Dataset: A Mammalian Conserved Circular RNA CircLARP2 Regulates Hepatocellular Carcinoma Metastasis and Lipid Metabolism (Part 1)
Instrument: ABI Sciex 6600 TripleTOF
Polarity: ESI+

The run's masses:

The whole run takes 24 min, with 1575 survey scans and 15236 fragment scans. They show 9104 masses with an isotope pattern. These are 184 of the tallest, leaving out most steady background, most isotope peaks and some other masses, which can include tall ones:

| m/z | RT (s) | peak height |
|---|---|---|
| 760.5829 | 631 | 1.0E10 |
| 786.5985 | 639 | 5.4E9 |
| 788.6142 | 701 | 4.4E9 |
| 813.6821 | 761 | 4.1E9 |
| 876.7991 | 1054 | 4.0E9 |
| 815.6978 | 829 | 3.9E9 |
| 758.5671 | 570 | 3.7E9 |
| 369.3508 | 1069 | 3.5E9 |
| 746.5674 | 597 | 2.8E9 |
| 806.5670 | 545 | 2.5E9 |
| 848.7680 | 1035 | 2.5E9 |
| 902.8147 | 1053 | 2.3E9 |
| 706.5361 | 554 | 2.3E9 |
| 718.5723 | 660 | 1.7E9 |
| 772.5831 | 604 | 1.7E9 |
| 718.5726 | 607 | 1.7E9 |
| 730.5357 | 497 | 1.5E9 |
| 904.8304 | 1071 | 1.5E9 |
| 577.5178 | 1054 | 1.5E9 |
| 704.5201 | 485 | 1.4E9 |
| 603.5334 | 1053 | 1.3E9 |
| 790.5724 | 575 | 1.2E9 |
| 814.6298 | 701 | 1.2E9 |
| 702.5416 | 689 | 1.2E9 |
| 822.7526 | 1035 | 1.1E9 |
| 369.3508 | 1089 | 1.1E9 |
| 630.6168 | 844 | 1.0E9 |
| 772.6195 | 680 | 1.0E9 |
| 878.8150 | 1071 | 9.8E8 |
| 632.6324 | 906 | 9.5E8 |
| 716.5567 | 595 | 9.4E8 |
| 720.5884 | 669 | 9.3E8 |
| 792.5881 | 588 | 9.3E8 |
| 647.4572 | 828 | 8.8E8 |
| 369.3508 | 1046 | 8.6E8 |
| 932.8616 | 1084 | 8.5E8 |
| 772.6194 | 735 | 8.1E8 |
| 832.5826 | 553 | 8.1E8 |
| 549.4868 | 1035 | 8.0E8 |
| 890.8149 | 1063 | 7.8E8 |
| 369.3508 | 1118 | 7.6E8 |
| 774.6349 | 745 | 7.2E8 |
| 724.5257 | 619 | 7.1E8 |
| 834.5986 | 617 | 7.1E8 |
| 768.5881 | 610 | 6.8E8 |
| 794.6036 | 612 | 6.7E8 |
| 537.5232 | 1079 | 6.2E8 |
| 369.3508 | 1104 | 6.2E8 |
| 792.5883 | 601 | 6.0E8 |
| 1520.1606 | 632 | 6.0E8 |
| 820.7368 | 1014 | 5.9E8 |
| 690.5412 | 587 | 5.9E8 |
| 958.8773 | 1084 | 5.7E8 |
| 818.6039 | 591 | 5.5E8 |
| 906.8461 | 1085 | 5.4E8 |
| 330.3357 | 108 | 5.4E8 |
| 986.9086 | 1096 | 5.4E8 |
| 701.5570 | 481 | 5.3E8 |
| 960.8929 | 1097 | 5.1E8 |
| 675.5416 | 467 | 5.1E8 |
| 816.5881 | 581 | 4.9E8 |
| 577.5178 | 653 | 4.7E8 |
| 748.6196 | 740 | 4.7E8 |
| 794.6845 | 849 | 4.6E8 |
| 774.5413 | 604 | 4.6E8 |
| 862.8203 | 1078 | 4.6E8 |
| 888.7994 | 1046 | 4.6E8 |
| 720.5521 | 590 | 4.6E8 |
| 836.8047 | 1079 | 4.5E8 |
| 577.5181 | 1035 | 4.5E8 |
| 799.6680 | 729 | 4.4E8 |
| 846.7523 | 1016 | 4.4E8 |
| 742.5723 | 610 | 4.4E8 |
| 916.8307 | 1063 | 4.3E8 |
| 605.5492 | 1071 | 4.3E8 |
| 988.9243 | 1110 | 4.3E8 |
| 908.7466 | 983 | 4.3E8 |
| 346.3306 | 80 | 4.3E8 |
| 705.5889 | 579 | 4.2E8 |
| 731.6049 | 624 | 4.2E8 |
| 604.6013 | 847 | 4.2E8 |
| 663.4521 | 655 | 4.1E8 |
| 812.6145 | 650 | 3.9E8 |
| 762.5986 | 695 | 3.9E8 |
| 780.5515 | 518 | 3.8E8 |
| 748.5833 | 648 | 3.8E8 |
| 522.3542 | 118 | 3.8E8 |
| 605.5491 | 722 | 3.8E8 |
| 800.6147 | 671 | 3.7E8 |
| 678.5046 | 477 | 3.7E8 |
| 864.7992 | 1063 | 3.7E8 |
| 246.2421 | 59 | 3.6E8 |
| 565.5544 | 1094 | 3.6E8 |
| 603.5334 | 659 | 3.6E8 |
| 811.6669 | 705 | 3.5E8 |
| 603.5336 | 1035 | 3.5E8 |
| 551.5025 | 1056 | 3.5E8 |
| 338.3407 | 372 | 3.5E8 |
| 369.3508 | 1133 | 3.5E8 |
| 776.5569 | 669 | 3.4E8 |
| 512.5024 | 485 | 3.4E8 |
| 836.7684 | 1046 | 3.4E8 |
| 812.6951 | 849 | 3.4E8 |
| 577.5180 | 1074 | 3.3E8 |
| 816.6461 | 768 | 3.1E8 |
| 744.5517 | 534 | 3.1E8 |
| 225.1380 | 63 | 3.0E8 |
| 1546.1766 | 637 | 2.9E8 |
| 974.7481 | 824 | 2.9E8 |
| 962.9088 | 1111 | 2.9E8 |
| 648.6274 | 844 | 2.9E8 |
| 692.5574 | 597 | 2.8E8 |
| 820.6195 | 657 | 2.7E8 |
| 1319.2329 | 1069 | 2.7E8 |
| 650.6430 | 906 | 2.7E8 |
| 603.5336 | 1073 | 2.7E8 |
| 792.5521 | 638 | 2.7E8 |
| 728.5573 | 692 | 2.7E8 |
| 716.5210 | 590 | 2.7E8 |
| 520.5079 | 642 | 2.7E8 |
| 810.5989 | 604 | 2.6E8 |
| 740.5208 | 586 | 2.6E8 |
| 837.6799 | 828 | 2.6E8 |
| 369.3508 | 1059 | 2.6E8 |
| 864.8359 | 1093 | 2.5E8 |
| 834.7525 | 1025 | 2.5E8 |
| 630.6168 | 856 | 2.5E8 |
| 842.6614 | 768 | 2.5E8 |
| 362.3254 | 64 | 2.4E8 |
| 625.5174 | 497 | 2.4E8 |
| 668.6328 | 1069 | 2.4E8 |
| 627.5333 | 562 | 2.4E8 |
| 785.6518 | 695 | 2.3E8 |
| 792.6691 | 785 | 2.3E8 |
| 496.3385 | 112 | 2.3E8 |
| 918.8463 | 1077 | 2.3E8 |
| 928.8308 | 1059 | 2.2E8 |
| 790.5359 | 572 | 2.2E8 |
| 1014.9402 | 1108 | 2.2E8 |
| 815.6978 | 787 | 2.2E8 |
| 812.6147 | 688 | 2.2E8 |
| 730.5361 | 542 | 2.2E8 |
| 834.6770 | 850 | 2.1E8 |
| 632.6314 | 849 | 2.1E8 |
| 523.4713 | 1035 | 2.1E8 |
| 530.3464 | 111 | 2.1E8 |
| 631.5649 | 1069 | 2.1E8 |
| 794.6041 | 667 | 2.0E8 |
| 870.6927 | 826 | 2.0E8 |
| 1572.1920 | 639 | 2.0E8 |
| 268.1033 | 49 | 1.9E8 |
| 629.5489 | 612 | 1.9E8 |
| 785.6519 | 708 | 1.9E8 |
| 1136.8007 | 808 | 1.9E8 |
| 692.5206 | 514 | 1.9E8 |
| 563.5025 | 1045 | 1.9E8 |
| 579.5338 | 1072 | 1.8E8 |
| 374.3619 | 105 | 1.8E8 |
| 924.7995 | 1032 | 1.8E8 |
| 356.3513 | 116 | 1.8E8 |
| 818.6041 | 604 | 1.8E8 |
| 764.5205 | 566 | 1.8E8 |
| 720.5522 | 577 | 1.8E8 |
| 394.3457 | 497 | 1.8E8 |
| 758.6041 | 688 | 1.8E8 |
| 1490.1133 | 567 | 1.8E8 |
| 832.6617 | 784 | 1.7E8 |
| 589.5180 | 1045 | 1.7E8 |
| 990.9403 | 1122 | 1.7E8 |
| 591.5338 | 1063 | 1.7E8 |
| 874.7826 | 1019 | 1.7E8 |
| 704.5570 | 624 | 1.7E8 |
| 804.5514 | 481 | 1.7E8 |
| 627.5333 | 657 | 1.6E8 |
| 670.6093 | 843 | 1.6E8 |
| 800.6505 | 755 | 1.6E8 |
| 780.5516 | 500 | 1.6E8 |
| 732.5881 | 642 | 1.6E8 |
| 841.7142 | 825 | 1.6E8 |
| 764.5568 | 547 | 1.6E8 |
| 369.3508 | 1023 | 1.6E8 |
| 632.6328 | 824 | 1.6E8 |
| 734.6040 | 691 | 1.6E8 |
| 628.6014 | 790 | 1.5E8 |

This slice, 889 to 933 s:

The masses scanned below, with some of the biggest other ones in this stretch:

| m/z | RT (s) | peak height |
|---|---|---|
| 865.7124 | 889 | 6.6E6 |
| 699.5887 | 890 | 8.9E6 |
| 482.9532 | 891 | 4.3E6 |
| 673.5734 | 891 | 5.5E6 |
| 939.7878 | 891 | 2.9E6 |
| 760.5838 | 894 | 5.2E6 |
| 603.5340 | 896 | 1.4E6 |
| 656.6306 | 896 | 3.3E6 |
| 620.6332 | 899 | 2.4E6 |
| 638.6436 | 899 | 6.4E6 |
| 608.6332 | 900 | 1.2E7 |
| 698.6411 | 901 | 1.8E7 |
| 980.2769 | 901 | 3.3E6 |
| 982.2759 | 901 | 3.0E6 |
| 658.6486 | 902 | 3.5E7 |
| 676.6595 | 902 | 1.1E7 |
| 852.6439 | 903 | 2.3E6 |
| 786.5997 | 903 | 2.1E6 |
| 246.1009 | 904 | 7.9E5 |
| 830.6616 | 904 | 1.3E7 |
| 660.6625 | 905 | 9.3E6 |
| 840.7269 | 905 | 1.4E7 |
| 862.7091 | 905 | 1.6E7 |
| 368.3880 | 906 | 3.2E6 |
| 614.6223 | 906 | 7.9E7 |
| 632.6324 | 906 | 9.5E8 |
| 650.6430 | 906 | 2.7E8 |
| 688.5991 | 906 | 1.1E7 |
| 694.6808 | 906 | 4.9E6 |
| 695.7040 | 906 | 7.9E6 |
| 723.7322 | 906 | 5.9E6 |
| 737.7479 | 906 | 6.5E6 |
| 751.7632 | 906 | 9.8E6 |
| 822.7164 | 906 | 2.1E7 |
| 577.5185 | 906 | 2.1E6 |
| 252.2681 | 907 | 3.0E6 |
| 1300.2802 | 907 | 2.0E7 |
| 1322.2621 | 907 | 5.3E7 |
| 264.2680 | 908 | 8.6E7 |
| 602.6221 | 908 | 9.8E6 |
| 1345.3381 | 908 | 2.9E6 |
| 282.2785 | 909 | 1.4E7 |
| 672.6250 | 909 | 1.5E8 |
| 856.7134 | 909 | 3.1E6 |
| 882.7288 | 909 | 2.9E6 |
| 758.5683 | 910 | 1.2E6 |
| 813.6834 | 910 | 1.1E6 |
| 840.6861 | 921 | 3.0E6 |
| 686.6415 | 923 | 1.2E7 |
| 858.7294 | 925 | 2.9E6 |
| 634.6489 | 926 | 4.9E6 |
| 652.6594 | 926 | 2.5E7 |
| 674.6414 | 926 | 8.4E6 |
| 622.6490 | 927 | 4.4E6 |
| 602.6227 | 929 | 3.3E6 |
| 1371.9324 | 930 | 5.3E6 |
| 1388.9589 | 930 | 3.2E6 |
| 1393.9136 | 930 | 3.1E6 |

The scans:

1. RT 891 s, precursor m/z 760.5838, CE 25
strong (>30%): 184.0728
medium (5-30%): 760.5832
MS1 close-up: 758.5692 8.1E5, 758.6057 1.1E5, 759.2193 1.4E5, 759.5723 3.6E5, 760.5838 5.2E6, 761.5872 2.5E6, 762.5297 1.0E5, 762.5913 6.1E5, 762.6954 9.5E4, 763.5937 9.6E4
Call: C42H83NO8P+; most likely C42H82NO8P as [M+H]+. No structure assigned. Class: Glycerophospholipids.
Peak assignments: 184.0728 C5H15NO4P+; 760.5832 C42H83NO8P+ (precursor)

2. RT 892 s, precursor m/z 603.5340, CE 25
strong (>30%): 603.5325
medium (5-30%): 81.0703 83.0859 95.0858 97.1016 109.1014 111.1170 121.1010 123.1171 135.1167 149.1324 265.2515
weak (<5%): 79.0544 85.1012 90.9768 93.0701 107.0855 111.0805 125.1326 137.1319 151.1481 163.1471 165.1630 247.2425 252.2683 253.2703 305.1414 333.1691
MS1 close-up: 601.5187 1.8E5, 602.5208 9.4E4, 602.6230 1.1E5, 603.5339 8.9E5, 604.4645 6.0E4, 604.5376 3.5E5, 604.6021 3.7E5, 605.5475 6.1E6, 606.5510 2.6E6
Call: C39H71O4+; most likely C39H72O5 as [M+H-H2O]+. No structure assigned. Class: Glycerolipids.
Peak assignments: 79.0544 C6H7+; 81.0703 C6H9+; 83.0859 C6H11+; 85.1012 C6H13+; 93.0701 C7H9+; 95.0858 C7H11+; 97.1016 C7H13+; 107.0855 C8H11+; 109.1014 C8H13+; 111.0805 C7H11O+; 111.1170 C8H15+; 121.1010 C9H13+; 123.1171 C9H15+; 125.1326 C9H17+; 135.1167 C10H15+; 137.1319 C10H17+; 149.1324 C11H17+; 151.1481 C11H19+; 165.1630 C12H21+; 247.2425 C18H31+; 603.5325 C39H71O4+ (precursor)

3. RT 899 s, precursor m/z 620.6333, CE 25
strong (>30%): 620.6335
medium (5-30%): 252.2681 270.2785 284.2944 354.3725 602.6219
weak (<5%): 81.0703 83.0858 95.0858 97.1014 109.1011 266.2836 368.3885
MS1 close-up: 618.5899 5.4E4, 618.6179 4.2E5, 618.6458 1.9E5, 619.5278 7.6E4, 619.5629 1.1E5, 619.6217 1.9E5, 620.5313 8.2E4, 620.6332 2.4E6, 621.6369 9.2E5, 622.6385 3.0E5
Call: C41H82NO2+; most likely C41H83NO3 as [M+H-H2O]+. No structure assigned.
Peak assignments: 81.0703 C6H9+; 83.0858 C6H11+; 95.0858 C7H11+; 97.1014 C7H13+; 109.1011 C8H13+; 252.2681 C17H34N+; 266.2836 C18H36N+; 270.2785 C17H36NO+; 284.2944 C18H38NO+; 354.3725 C23H48NO+; 368.3885 C24H50NO+; 620.6335 C41H82NO2+ (precursor)

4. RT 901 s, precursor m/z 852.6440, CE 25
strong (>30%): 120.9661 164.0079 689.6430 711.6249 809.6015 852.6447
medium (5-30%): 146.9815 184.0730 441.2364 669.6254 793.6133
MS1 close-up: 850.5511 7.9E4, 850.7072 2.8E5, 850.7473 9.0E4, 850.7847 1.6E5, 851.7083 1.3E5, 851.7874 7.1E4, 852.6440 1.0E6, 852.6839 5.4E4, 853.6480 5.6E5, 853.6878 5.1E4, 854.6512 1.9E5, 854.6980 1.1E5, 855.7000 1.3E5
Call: Ion formula C47H92NNaO8P+; adduct and structure open. Class: Glycerophospholipids.
Peak assignments: 146.9815 C2H5NaO4P+; 164.0079 C2H8NNaO4P+; 711.6249 C45H84NaO4+; 793.6133 C47H86O7P+; 809.6015 C45H87NaO8P+ loss of C2H5N; 852.6447 C47H92NNaO8P+ (precursor)

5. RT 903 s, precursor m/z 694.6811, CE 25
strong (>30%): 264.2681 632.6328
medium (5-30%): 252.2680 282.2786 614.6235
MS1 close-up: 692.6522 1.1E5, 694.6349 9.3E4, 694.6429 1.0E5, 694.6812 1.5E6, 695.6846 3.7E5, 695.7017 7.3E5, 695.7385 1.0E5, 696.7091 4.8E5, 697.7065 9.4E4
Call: Ion C43H88N3O3+; neutral C43H87N3O3, RDBE 2; structure open.
Peak assignments: 252.2680 C17H34N+; 264.2681 C18H34N+; 282.2786 C18H36NO+; 614.6235 C42H80NO+; 632.6328 C42H82NO2+ loss of CH6N2O

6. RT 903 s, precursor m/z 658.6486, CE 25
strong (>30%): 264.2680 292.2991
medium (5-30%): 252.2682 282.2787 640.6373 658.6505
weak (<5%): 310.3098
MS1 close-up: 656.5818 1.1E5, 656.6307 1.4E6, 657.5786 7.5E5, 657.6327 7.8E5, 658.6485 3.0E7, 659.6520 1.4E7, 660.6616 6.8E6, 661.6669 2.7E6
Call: Ion formula C44H84NO2+; adduct and structure open.
Peak assignments: 252.2682 C17H34N+; 264.2680 C18H34N+; 282.2787 C18H36NO+; 310.3098 C20H40NO+; 658.6505 C44H84NO2+ (precursor)

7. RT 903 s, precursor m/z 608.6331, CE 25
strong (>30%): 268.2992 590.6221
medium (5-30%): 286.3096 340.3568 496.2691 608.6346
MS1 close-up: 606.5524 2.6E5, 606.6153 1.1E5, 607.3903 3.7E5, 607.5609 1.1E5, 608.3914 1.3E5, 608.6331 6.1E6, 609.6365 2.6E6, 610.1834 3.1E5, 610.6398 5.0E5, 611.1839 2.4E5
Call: C40H82NO2+; most likely C40H81NO2 as [M+H]+. No structure assigned. Class: Fatty Acyls.
Peak assignments: 268.2992 C18H38N+; 340.3568 C22H46NO+; 590.6221 C40H80NO+ loss of H2O; 608.6346 C40H82NO2+ (precursor)

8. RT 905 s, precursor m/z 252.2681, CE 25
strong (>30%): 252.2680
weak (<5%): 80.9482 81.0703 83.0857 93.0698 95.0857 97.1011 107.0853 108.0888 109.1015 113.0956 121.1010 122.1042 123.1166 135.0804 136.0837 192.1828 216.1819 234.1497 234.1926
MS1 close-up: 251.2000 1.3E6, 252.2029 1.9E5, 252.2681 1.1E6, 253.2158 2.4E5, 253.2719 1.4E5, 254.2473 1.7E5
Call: Ion formula C17H34N+; adduct and structure open.
Peak assignments: 81.0703 C6H9+; 83.0857 C6H11+; 93.0698 C7H9+; 95.0857 C7H11+; 97.1011 C7H13+; 107.0853 C8H11+; 109.1015 C8H13+; 121.1010 C9H13+; 123.1166 C9H15+; 252.2680 C17H34N+ (precursor)

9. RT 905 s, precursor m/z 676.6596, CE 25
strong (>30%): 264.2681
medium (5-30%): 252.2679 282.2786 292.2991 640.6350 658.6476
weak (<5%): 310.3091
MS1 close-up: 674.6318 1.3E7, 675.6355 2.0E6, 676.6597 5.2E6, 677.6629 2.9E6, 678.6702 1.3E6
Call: The fragments point to ceramide: Cer 18:1;O2/26:1, C44H85NO3, [M+H]+.
Peak assignments: 252.2679 C17H34N+; 264.2681 C18H34N+; 282.2786 C18H36NO+

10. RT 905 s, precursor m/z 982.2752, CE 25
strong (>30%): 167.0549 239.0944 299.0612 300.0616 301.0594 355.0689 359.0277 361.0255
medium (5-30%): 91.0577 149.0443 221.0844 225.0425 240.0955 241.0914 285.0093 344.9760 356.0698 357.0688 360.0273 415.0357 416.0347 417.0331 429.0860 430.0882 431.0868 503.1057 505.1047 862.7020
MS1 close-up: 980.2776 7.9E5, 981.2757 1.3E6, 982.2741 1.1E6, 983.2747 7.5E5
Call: Likely siloxane background ion.

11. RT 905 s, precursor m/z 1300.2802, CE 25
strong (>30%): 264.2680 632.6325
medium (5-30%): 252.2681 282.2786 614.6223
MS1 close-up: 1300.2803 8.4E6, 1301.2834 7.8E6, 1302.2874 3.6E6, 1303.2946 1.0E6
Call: Ion formula C84H167N2O6+; adduct and structure open. Class: Sphingolipids.
Peak assignments: 252.2681 C17H34N+; 264.2680 C18H34N+; 282.2786 C18H36NO+

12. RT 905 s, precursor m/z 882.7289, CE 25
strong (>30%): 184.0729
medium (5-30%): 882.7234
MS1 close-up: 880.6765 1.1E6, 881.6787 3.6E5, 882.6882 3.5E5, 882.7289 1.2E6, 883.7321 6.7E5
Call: [M+H]+ of PC O-44:3, C52H100NO7P (rule-based lipid annotation).
Peak assignments: 184.0729 C5H15NO4P+; 882.7234 C52H101NO7P+ (precursor)

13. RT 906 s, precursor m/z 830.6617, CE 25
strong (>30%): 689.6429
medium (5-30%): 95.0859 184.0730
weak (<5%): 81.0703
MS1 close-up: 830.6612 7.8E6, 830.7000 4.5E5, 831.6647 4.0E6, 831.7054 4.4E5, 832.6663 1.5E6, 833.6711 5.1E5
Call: Ion formula C47H93NO8P+; adduct and structure open. Class: Glycerophospholipids.
Peak assignments: 81.0703 C6H9+; 95.0859 C7H11+; 184.0730 C5H15NO4P+; 689.6429 C45H85O4+

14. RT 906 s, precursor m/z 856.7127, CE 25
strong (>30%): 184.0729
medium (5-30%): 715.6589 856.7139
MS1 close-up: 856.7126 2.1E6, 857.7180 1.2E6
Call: [M+H]+ of PC O-42:2, C50H98NO7P (rule-based lipid annotation).
Peak assignments: 184.0729 C5H15NO4P+; 715.6589 C47H87O4+; 856.7139 C50H99NO7P+ (precursor)

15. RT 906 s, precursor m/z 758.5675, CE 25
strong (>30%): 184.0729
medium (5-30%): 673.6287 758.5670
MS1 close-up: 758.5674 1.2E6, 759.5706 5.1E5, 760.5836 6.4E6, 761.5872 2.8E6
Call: phosphatidylcholine; PC 34:2; C42H80NO8P; [M+H]+. Only the total of carbons and double bonds is known.
Peak assignments: 184.0729 C5H15NO4P+; 758.5670 C42H81NO8P+ (precursor)

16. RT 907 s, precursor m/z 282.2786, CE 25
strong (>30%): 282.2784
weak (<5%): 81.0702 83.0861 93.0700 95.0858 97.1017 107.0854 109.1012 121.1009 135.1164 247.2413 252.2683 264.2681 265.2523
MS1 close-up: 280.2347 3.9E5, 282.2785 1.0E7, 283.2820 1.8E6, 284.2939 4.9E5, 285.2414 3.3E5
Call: Ion formula C18H36NO+; adduct and structure open.
Peak assignments: 81.0702 C6H9+; 83.0861 C6H11+; 93.0700 C7H9+; 95.0858 C7H11+; 97.1017 C7H13+; 107.0854 C8H11+; 109.1012 C8H13+; 121.1009 C9H13+; 135.1164 C10H15+; 247.2413 C18H31+ loss of H2O + NH3; 252.2683 C17H34N+ loss of CH2O; 264.2681 C18H34N+ loss of H2O; 265.2523 C18H33O+ loss of NH3; 282.2784 C18H36NO+ (precursor)

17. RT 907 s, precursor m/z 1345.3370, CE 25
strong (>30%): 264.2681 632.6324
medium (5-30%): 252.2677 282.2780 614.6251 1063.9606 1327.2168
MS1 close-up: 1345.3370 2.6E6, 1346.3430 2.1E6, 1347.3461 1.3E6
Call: Ion formula probably C86H174N3O6+. This ion alone may not settle the call.

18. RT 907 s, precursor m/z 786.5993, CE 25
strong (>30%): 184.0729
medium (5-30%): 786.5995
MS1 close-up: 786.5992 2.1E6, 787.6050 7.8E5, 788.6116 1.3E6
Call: Ion formula C44H85NO8P+; adduct and structure open. Class: Glycerophospholipids.
Peak assignments: 184.0729 C5H15NO4P+; 786.5995 C44H85NO8P+ (precursor)

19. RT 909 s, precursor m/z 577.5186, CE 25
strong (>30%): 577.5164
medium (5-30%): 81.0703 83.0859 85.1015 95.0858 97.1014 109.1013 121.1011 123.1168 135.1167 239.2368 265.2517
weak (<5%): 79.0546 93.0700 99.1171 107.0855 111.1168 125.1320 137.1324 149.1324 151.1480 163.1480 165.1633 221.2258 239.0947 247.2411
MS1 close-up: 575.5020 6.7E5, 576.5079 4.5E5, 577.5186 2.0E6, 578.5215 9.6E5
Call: Ion formula C37H69O4+; adduct and structure open. Class: Glycerolipids.
Peak assignments: 79.0546 C6H7+; 81.0703 C6H9+; 83.0859 C6H11+; 85.1015 C6H13+; 93.0700 C7H9+; 95.0858 C7H11+; 97.1014 C7H13+; 99.1171 C7H15+; 107.0855 C8H11+; 109.1013 C8H13+; 111.1168 C8H15+; 121.1011 C9H13+; 123.1168 C9H15+; 125.1320 C9H17+; 135.1167 C10H15+; 137.1324 C10H17+; 149.1324 C11H17+; 151.1480 C11H19+; 163.1480 C12H19+; 165.1633 C12H21+; 221.2258 C16H29+; 239.2368 C16H31O+; 577.5164 C37H69O4+ (precursor)

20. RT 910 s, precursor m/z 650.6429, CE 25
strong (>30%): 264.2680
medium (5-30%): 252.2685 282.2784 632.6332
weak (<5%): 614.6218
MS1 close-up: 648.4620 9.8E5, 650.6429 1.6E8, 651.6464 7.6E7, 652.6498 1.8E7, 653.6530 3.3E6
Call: Cer 18:1;O2/24:0, C42H83NO3, [M+H]+; ceramide by its class-specific fragments.
Peak assignments: 252.2685 C17H34N+; 264.2680 C18H34N+; 282.2784 C18H36NO+; 632.6332 C42H82NO2+ loss of H2O

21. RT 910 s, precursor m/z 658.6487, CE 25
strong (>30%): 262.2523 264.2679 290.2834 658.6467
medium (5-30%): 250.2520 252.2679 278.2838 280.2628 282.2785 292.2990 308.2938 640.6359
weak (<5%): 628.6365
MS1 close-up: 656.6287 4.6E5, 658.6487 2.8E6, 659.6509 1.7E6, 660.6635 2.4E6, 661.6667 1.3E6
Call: Elutes with scan 9, and the two masses fit one molecule, C44H85NO3, as [M+H]+ there and [M+H-H2O]+ here. Level 3: Cer 44:2;O2 | C44H85NO3 | [M+H-H2O]+.
Peak assignments: 252.2679 C17H34N+; 262.2523 C18H32N+; 264.2679 C18H34N+; 278.2838 C19H36N+; 282.2785 C18H36NO+; 658.6467 C44H84NO2+ (precursor)

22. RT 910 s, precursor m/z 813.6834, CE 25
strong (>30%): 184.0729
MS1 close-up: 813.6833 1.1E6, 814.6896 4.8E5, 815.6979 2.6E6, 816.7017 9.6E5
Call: Level 3: SM 42:2;O2 | C47H93N2O6P | [M+H]+. Sum composition; the individual chains are not resolved.
Peak assignments: 184.0729 C5H15NO4P+

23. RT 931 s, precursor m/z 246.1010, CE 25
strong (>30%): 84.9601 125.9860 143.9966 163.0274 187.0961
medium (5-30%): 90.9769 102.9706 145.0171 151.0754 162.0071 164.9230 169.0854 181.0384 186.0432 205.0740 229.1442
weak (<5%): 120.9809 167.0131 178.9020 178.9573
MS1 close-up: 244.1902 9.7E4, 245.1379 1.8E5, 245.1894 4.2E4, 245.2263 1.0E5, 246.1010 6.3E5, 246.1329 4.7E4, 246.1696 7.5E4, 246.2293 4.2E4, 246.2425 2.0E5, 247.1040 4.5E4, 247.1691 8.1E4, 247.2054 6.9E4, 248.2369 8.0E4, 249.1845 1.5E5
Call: Reads as calcium adduct ion (CaC9H20NO4+). This scan alone may not settle the call.

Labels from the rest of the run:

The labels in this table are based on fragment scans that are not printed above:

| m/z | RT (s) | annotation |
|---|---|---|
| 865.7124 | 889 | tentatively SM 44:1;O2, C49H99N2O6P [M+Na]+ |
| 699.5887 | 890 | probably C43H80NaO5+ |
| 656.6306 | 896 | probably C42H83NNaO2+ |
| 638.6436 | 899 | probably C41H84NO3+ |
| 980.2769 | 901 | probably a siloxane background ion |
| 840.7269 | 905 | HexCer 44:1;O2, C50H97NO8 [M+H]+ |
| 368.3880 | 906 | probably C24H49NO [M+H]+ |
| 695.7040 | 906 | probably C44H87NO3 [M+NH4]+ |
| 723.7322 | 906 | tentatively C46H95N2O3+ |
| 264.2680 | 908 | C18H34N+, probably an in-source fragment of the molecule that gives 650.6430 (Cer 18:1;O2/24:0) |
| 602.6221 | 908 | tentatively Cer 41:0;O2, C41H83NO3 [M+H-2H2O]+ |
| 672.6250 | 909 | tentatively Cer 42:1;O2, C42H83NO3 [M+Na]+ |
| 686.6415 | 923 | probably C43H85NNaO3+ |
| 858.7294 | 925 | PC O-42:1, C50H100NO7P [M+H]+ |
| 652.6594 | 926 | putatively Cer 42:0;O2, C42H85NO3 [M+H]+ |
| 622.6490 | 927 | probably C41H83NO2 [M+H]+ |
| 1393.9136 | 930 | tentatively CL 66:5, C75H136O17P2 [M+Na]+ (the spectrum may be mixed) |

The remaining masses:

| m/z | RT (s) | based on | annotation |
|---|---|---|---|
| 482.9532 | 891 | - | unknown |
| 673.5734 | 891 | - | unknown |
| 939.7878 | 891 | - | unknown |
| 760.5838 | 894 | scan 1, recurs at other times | probably C42H82NO8P [M+H]+ (perhaps background, or a peak's tail) |
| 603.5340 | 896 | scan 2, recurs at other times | probably C39H72O5 [M+H-H2O]+ (perhaps background, or a peak's tail) |
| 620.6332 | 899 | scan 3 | probably C41H83NO3 [M+H-H2O]+ |
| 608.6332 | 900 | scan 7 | probably C40H81NO2 [M+H]+ |
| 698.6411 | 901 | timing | probably [M+Na]+ of the molecule that gives 676.6595 (Cer 18:1;O2/26:1) |
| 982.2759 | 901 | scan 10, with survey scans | probably an isotope peak of 980.2769 |
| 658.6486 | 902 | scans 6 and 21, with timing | probably [M+H-H2O]+ of the molecule that gives 676.6595 (Cer 18:1;O2/26:1) |
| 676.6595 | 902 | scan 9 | Cer 18:1;O2/26:1, C44H85NO3 [M+H]+ |
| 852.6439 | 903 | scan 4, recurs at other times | C47H92NNaO8P+ (perhaps background, or a peak's tail) |
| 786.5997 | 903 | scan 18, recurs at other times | C44H85NO8P+ (perhaps background, or a peak's tail) |
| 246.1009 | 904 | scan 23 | probably a calcium adduct ion |
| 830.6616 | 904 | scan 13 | C47H93NO8P+ |
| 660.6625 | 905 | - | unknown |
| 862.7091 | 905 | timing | probably [M+Na]+ of the molecule that gives 840.7269 (HexCer 44:1;O2) |
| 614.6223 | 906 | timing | probably [M+H-2H2O]+ of the molecule that gives 650.6430 (Cer 18:1;O2/24:0) |
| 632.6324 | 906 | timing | probably [M+H-H2O]+ of the molecule that gives 650.6430 (Cer 18:1;O2/24:0) |
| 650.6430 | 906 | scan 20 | Cer 18:1;O2/24:0, C42H83NO3 [M+H]+ |
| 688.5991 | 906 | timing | probably [M+K]+ of the molecule that gives 650.6430 (Cer 18:1;O2/24:0) |
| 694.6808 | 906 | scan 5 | C43H88N3O3+ |
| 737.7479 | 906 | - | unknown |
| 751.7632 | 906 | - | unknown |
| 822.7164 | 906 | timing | probably [M+H-H2O]+ of the molecule that gives 840.7269 (HexCer 44:1;O2) |
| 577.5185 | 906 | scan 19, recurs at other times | C37H69O4+ (perhaps background, or a peak's tail) |
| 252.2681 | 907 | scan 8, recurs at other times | C17H34N+ (perhaps background, or a peak's tail) |
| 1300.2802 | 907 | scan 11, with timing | probably [2M+H]+ of the molecule that gives 650.6430 (Cer 18:1;O2/24:0) |
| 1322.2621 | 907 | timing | probably [2M+Na]+ of the molecule that gives 650.6430 (Cer 18:1;O2/24:0) |
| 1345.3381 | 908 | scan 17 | tentatively C86H174N3O6+ |
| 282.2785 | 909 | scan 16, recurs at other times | C18H36NO+ (perhaps background, or a peak's tail) |
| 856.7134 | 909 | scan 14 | PC O-42:2, C50H98NO7P [M+H]+ |
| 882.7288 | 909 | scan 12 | PC O-44:3, C52H100NO7P [M+H]+ |
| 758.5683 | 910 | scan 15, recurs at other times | PC 34:2, C42H80NO8P [M+H]+ (perhaps background, or a peak's tail) |
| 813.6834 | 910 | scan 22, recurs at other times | SM 42:2;O2, C47H93N2O6P [M+H]+ (perhaps background, or a peak's tail) |
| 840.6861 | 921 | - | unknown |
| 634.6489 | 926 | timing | probably [M+H-H2O]+ of the molecule that gives 652.6594 (putatively Cer 42:0;O2) |
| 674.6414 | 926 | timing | probably [M+Na]+ of the molecule that gives 652.6594 (putatively Cer 42:0;O2) |
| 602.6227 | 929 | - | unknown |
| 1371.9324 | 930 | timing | probably [M+H]+ of the molecule that gives 1393.9136 (tentatively CL 66:5) |
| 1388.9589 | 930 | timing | probably [M+NH4]+ of the molecule that gives 1393.9136 (tentatively CL 66:5) |

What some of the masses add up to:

- At 902 s, 3 masses probably come from one molecule, Cer 18:1;O2/26:1 (C44H85NO3): 676.6595 [M+H]+, 698.6411 [M+Na]+ and 658.6486 [M+H-H2O]+.
- At 905 s, 3 masses probably come from one molecule, HexCer 44:1;O2 (C50H97NO8): 840.7269 [M+H]+, 862.7091 [M+Na]+ and 822.7164 [M+H-H2O]+.
- At 906 s, 7 masses probably come from one molecule, Cer 18:1;O2/24:0 (C42H83NO3): 650.6430 [M+H]+, 688.5991 [M+K]+, 632.6324 [M+H-H2O]+, 614.6223 [M+H-2H2O]+, 1300.2802 [2M+H]+, 1322.2621 [2M+Na]+ and 264.2680 fragment.
- At 926 s, 3 masses probably come from one molecule, putatively Cer 42:0;O2 (C42H85NO3): 652.6594 [M+H]+, 674.6414 [M+Na]+ and 634.6489 [M+H-H2O]+.
- At 930 s, 3 masses probably come from one molecule, tentatively CL 66:5 (C75H136O17P2): 1393.9136 [M+Na]+, 1371.9324 [M+H]+ and 1388.9589 [M+NH4]+.